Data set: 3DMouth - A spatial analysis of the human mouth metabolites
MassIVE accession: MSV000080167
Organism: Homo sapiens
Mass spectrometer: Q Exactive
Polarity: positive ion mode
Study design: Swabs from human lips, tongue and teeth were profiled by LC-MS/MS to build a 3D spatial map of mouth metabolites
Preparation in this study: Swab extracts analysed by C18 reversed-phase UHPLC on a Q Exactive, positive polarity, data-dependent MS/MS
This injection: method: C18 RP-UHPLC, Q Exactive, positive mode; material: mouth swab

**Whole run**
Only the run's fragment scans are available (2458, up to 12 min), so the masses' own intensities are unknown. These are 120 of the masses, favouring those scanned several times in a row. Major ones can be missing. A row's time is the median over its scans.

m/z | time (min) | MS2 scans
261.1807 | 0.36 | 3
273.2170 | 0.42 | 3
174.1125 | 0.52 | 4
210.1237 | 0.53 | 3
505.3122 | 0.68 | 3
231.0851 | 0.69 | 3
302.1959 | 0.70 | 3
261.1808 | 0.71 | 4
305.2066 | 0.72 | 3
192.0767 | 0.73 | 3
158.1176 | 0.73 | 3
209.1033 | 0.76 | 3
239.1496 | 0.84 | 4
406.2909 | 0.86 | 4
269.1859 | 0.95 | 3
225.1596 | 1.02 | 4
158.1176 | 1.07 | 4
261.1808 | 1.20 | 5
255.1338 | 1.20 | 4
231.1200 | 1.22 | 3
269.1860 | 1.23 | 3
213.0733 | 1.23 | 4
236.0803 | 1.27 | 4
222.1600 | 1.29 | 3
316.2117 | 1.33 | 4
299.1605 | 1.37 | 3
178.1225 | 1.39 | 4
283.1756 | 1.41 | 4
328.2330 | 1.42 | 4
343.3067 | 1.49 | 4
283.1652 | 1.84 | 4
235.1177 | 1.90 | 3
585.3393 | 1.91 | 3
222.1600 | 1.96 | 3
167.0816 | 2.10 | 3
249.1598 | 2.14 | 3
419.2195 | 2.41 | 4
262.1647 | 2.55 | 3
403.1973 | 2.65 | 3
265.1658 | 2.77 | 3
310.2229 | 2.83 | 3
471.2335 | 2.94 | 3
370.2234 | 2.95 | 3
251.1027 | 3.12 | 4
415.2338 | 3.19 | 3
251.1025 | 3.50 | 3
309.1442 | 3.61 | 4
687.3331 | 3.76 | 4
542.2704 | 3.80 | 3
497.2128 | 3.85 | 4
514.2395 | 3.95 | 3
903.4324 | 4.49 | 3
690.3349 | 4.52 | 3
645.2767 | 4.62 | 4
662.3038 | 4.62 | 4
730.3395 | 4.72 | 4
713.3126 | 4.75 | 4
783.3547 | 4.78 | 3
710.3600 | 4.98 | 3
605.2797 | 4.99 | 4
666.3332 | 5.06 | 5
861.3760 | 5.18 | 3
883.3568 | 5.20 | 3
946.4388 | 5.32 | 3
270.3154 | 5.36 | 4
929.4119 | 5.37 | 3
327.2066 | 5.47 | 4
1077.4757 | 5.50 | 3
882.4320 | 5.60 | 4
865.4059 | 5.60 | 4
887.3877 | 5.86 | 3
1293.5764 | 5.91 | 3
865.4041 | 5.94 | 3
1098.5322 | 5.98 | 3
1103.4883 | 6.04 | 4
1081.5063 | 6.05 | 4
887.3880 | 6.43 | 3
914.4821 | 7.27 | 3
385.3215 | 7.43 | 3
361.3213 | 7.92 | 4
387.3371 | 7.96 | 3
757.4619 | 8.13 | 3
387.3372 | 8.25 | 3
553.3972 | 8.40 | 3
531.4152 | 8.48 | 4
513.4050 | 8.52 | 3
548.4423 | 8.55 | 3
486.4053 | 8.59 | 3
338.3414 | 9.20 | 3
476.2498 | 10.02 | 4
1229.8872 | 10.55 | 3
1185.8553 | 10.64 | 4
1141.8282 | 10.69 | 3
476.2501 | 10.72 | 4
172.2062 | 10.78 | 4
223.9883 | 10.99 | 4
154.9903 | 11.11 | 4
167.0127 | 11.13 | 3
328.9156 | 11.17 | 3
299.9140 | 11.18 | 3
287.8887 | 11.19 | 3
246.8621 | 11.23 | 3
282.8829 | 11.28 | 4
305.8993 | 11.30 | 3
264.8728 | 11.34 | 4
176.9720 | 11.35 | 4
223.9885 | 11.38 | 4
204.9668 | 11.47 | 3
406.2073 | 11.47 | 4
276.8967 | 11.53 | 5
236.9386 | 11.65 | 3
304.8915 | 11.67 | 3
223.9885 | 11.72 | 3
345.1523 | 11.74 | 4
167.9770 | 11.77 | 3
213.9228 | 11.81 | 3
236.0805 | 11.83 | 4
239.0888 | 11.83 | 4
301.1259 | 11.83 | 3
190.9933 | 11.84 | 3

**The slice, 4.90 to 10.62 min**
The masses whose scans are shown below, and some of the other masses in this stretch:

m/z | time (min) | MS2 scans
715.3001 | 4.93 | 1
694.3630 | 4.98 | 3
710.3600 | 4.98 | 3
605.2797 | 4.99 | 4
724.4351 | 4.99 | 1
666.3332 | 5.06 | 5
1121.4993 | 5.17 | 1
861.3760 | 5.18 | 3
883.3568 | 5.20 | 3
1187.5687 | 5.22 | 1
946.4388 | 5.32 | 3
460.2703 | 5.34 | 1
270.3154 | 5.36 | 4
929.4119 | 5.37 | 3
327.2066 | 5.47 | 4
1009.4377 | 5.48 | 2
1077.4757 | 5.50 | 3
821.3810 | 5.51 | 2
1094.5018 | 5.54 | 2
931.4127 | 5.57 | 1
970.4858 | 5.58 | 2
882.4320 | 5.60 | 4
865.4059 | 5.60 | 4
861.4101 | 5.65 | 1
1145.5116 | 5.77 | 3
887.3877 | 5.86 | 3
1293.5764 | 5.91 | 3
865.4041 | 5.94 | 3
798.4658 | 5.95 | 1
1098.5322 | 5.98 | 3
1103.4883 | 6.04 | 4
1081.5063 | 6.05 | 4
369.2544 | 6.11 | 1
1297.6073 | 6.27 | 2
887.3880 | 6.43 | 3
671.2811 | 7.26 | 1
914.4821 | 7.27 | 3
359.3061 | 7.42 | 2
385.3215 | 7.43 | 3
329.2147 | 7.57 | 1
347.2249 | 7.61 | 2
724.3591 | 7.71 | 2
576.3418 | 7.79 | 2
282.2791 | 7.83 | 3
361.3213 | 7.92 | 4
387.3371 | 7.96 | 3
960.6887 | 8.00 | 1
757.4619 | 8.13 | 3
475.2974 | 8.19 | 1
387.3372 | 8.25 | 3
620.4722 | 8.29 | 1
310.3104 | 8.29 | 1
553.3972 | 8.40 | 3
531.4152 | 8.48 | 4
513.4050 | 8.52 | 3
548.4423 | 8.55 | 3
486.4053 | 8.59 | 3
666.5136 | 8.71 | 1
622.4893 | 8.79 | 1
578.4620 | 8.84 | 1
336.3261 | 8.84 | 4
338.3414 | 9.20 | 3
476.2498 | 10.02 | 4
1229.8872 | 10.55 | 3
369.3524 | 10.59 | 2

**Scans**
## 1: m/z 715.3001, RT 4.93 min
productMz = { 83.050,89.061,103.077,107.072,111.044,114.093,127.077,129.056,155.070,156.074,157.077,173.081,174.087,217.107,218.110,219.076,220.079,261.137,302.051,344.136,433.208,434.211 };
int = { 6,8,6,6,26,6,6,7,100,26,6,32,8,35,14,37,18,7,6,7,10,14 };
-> Fragments with one fitting formula: 114.093 C6H12NO+, 89.061 C4H9O2+, 83.050 C5H7O+.

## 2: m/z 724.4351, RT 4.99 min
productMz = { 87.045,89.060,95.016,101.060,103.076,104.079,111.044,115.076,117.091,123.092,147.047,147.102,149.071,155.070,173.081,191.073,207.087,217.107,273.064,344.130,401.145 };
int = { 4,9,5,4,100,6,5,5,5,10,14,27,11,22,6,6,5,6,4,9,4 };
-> Fragments with one fitting formula: 123.092 C7H11N2+, 89.060 C4H9O2+.

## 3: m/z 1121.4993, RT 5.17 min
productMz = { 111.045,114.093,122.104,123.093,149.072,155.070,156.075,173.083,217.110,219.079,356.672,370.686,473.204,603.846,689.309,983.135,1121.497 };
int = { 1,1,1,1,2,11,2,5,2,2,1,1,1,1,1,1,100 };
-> Fragments with one fitting formula: 123.093 C7H11N2+, 114.093 C6H12NO+, 111.045 C6H7O2+.

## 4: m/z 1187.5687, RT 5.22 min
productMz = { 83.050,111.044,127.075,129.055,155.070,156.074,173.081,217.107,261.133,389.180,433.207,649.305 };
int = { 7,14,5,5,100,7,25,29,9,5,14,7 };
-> Best ion formula, uncertain: C54H91O28+.
Peak assignments: 433.207 C20H33O10+ | 389.180 C18H29O9+ | 261.133 C12H21O6+ | 217.107 C10H17O5+ | 173.081 C8H13O4+ | 129.055 C6H9O3+ | 127.075 C7H11O2+ | 111.044 C6H7O2+ | 83.050 C5H7O+

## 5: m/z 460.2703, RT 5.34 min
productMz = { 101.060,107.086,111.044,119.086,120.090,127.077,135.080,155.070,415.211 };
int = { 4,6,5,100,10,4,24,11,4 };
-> Best ion formula, uncertain: C26H38NO6+. This scan alone may not settle the call.
Peak assignments: 415.211 C24H31O6+ | 135.080 C9H11O+ | 119.086 C9H11+ | 111.044 C6H7O2+ | 107.086 C8H11+ | 101.060 C5H9O2+

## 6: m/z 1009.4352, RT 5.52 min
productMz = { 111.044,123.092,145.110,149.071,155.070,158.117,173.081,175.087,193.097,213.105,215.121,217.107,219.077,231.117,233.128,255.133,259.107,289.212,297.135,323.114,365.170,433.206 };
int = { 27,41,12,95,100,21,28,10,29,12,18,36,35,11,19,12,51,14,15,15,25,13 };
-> Fragments with one fitting formula: 123.092 C7H11N2+.

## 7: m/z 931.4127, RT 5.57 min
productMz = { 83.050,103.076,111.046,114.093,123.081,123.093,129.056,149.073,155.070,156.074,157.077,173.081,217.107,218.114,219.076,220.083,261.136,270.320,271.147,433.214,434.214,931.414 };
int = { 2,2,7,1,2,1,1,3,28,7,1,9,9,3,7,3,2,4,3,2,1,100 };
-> Fragments with one fitting formula: 123.081 C8H11O+, 114.093 C6H12NO+, 111.046 C6H7O2+, 103.076 C5H11O2+, 83.050 C5H7O+.

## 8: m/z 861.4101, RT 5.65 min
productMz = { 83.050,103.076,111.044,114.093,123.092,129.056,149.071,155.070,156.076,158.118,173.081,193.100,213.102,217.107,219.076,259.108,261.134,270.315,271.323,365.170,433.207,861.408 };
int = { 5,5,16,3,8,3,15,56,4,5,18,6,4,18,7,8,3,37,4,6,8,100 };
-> Fragments with one fitting formula: 123.092 C7H11N2+, 114.093 C6H12NO+.

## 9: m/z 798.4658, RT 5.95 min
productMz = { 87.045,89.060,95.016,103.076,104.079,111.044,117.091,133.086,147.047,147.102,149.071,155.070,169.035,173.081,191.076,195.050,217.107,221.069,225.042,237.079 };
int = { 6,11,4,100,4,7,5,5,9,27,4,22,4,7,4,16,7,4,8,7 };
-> Fragments with one fitting formula: 89.060 C4H9O2+, 87.045 C4H7O2+.

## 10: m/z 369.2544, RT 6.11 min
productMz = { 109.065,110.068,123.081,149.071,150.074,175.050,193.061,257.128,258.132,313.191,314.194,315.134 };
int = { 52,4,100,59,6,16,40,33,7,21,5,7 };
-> Ranked ion formulas (unconfirmed): C23H33N2O2+, score 0.66. The first would be C23H32N2O2 as [M+H]+. Under C23H33N2O2+: assigned product ions: 313.191 C19H25N2O2+, 257.128 C15H17N2O2+, 175.050 C9H7N2O2+, 149.071 C8H9N2O+, 123.081 C8H11O+, 109.065 C7H9O+. Mass differences fit C4H8 to 313.191.

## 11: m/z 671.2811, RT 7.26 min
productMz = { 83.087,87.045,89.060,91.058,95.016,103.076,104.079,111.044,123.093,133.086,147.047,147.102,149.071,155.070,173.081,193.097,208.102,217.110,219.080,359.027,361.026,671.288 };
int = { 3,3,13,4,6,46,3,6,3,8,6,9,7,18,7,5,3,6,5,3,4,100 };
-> Fragments with one fitting formula: 123.093 C7H11N2+, 89.060 C4H9O2+, 87.045 C4H7O2+, 83.087 C6H11+.

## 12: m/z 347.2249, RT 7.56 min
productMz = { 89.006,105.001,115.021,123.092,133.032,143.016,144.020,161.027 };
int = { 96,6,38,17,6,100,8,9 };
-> Tentatively 3-(3-dodecoxy-3-oxopropyl)sulfanylpropanoic acid, CCCCCCCCCCCCOC(=O)CCSCCC(=O)O or a related isomer (C18H34O4S, [M+H]+).
Peak assignments: 161.027 C6H9O3S+ | 143.016 C6H7O2S+ | 133.032 C5H9O2S+ | 115.021 C5H7OS+ | 105.001 C3H5O2S+ | 89.006 C3H5OS+

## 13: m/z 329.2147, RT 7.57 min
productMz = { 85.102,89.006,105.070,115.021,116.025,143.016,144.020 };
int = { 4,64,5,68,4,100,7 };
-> Comes out with scan 12, and together they fit one molecule, C18H34O4S, as [M+H]+ there and [M+H-H2O]+ here. The ion is then C18H33O3S+.
Candidates for C18H32O3S [M+H]+, with the chance of each: C=CC(=O)SCCC(=O)OCCCCCCCCCCCC (in silico) 14% | something else 86%
Peak assignments: 143.016 C6H7O2S+ | 115.021 C5H7OS+ | 105.070 C8H9+ | 89.006 C3H5OS+ | 85.102 C6H13+

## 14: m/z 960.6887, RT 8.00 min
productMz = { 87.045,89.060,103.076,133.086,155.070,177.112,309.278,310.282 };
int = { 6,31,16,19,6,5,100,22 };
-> Fragments with one fitting formula: 89.060 C4H9O2+, 87.045 C4H7O2+.

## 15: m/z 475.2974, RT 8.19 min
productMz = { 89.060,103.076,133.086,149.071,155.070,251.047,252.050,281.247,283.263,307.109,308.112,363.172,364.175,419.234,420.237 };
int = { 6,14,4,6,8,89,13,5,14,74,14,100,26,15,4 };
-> Ion C28H44O4P+, likely [M+H]+ of C28H43O4P; structure open. Likely class: Organic phosphoric acids and derivatives.
Peak assignments: 419.234 C24H36O4P+ | 363.172 C20H28O4P+ | 307.109 C16H20O4P+ | 251.047 C12H12O4P+

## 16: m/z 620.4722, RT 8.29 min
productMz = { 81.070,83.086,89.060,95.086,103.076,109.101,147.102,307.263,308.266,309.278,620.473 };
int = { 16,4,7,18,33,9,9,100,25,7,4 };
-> Ion C33H66NO9+, likely [M+NH4]+ of C33H62O9; structure open.
Candidates for C33H62O9 [M+NH4]+, with the chance of each: CCCCCC=CCC=CCCCCCCCC(=O)OCCOCCOCCOCCOCCOCCOCCOC (in silico) 13% | something else 87%
Peak assignments: 620.473 C33H66NO9+ precursor | 309.278 C20H37O2+ | 307.263 C20H35O2+ | 147.102 C7H15O3+ | 109.101 C8H13+ | 103.076 C5H11O2+ | 95.086 C7H11+ | 83.086 C6H11+ | 81.070 C6H9+

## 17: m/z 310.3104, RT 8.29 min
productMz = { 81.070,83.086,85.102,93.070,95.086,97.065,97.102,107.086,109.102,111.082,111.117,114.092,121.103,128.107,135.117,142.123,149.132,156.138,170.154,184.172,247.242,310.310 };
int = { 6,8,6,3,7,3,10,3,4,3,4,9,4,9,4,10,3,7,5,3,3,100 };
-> Ion C20H40NO+, likely [M+H]+ of C20H39NO; structure open.
Peak assignments: 310.310 C20H40NO+ precursor | 247.242 C18H31+ | 170.154 C10H20NO+ | 156.138 C9H18NO+ | 149.132 C11H17+ | 142.123 C8H16NO+ | 135.117 C10H15+ | 128.107 C7H14NO+ | 114.092 C6H12NO+ | 111.117 C8H15+ | 109.102 C8H13+ | 107.086 C8H11+ | 97.102 C7H13+ | 97.065 C6H9O+ | 95.086 C7H11+ | 93.070 C7H9+ | 85.102 C6H13+ | 83.086 C6H11+ | 81.070 C6H9+

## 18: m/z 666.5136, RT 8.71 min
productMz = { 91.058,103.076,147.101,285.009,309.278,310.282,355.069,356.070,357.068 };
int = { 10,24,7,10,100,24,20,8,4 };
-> Ion C35H72NO10+, likely [M+NH4]+ of C35H68O10; structure open.
Candidates for C35H68O10 [M+NH4]+, with the chance of each: CCCCCCCCC=CCCCCCCCC(=O)OCCOCCOCCOCCOCCOCCOCCOCCOC (in silico) 14% | something else 86%
Peak assignments: 309.278 C20H37O2+ | 147.101 C7H15O3+ | 103.076 C5H11O2+

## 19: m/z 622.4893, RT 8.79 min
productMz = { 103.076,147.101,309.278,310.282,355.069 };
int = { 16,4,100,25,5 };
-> Ion C33H68NO9+, likely [M+NH4]+ of C33H64O9; structure open. Likely class: Fatty Acyls.
Candidates for C33H64O9 [M+NH4]+, with the chance of each: CCCCCCCCC=CCCCCCCCC(=O)OCCOCCOCCOCCOCCOCCOCCOC (in silico) 17% | something else 83%
Peak assignments: 309.278 C20H37O2+ | 147.101 C7H15O3+ | 103.076 C5H11O2+

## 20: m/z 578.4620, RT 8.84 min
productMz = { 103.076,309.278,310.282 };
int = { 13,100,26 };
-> Ion C31H64NO8+, likely [M+NH4]+ of C31H60O8; structure open.
Candidates for C31H60O8 [M+NH4]+, with the chance of each: CCCCCCCCC=CCCCCCCCC(=O)OCCOCCOCCOCCOCCOCCOC (in silico) 17% | something else 83%
Peak assignments: 309.278 C20H37O2+ | 103.076 C5H11O2+

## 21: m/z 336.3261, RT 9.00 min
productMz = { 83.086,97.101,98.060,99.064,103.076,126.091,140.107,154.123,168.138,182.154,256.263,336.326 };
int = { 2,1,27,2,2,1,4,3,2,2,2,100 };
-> Ion C22H42NO+, likely [M+H]+ of C22H41NO; structure open. Likely class: Pyrrolidines.
Peak assignments: 336.326 C22H42NO+ precursor | 256.263 C16H34NO+ | 182.154 C11H20NO+ | 168.138 C10H18NO+ | 154.123 C9H16NO+ | 140.107 C8H14NO+ | 126.091 C7H12NO+ | 98.060 C5H8NO+ | 97.101 C7H13+ | 83.086 C6H11+

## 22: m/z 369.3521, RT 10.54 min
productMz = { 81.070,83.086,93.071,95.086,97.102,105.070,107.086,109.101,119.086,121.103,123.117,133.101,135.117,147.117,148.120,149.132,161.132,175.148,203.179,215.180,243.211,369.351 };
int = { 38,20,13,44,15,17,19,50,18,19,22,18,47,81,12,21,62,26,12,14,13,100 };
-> The ion is C27H45+. Likely class: Steroids and steroid derivatives.
Peak assignments: 369.351 C27H45+ precursor | 243.211 C18H27+ | 215.180 C16H23+ | 203.179 C15H23+ | 175.148 C13H19+ | 161.132 C12H17+ | 149.132 C11H17+ | 147.117 C11H15+ | 135.117 C10H15+ | 133.101 C10H13+ | 123.117 C9H15+ | 119.086 C9H11+ | 109.101 C8H13+ | 107.086 C8H11+ | 105.070 C8H9+ | 97.102 C7H13+ | 95.086 C7H11+ | 93.071 C7H9+ | 83.086 C6H11+ | 81.070 C6H9+

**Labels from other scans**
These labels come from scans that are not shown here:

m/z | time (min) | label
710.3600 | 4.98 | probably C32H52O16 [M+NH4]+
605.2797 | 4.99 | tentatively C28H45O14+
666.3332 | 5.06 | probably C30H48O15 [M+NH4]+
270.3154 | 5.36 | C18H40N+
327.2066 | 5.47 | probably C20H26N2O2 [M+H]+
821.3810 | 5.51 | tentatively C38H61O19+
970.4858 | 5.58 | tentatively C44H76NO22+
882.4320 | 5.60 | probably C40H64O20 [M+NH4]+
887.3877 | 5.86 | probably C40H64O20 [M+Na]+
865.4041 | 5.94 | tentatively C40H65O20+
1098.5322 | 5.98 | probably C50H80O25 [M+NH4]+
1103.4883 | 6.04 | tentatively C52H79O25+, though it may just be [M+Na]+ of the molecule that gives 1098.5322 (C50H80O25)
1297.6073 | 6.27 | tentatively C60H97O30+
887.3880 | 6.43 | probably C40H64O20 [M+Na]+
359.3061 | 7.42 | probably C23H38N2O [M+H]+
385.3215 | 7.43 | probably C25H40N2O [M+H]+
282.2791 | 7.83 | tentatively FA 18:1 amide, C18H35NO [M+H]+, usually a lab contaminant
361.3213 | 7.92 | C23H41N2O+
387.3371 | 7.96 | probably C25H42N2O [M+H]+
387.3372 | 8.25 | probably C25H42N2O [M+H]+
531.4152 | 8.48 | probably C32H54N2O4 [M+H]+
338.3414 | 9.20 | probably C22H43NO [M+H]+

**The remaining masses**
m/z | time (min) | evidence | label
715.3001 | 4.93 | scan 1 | unlabelled
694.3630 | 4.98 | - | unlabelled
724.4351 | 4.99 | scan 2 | unlabelled
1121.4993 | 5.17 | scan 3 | unlabelled
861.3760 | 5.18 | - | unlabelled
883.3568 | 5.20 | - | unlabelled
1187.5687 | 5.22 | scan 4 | tentatively C54H91O28+
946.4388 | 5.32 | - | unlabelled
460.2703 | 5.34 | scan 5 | tentatively C26H38NO6+
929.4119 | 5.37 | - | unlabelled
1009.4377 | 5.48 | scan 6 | unlabelled
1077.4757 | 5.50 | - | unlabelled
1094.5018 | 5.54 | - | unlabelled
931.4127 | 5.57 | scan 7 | unlabelled
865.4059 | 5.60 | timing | probably [M+H]+ of the molecule that gives 882.4320 (C40H64O20)
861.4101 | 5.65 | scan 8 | unlabelled
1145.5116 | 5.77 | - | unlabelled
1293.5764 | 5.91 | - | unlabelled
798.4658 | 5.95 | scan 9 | unlabelled
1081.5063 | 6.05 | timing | probably [M+H]+ of the molecule that gives 1098.5322 (C50H80O25)
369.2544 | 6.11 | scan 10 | unlabelled
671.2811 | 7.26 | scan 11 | unlabelled
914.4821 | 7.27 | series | probably an ethoxylated polymer, in a series with steps of C2H4O
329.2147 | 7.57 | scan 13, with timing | probably [M+H-H2O]+ of the molecule that gives 347.2249 (C18H34O4S), usually a lab contaminant
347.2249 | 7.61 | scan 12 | tentatively 3-(3-dodecoxy-3-oxopropyl)sulfanylpropanoic acid or an isomer, C18H34O4S [M+H]+, usually a lab contaminant
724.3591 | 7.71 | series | probably an ethoxylated polymer, in a series with steps of C2H4O
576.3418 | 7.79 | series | probably an ethoxylated polymer, in a series with steps of C2H4O
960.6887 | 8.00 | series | probably an ethoxylated polymer, in a series with steps of C2H4O
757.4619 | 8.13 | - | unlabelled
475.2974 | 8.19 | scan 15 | probably C28H43O4P [M+H]+
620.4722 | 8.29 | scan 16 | probably C33H62O9 [M+NH4]+
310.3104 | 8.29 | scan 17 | probably C20H39NO [M+H]+
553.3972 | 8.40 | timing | probably [M+Na]+ of the molecule that gives 531.4152 (C32H54N2O4)
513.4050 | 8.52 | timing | probably [M+H-H2O]+ of the molecule that gives 531.4152 (C32H54N2O4)
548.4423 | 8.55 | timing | probably [M+NH4]+ of the molecule that gives 531.4152 (C32H54N2O4)
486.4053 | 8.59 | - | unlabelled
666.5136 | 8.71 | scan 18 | probably C35H68O10 [M+NH4]+
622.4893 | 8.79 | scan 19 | probably C33H64O9 [M+NH4]+
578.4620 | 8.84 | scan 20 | probably C31H60O8 [M+NH4]+
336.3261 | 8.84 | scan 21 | probably C22H41NO [M+H]+
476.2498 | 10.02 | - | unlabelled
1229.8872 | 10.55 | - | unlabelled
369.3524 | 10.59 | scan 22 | C27H45+

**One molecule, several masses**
- At 5.60 min, 2 masses probably come from one molecule, C40H64O20: 882.4320 [M+NH4]+ and 865.4059 [M+H]+.
- At 5.98 min, 2 masses probably come from one molecule, C50H80O25: 1098.5322 [M+NH4]+ and 1081.5063 [M+H]+.
- At 7.61 min, 2 masses probably come from one molecule, tentatively 3-(3-dodecoxy-3-oxopropyl)sulfanylpropanoic acid or an isomer (C18H34O4S), usually a lab contaminant: 347.2249 [M+H]+ and 329.2147 [M+H-H2O]+.
- At 8.48 min, 4 masses probably come from one molecule, C32H54N2O4: 531.4152 [M+H]+, 553.3972 [M+Na]+, 548.4423 [M+NH4]+ and 513.4050 [M+H-H2O]+.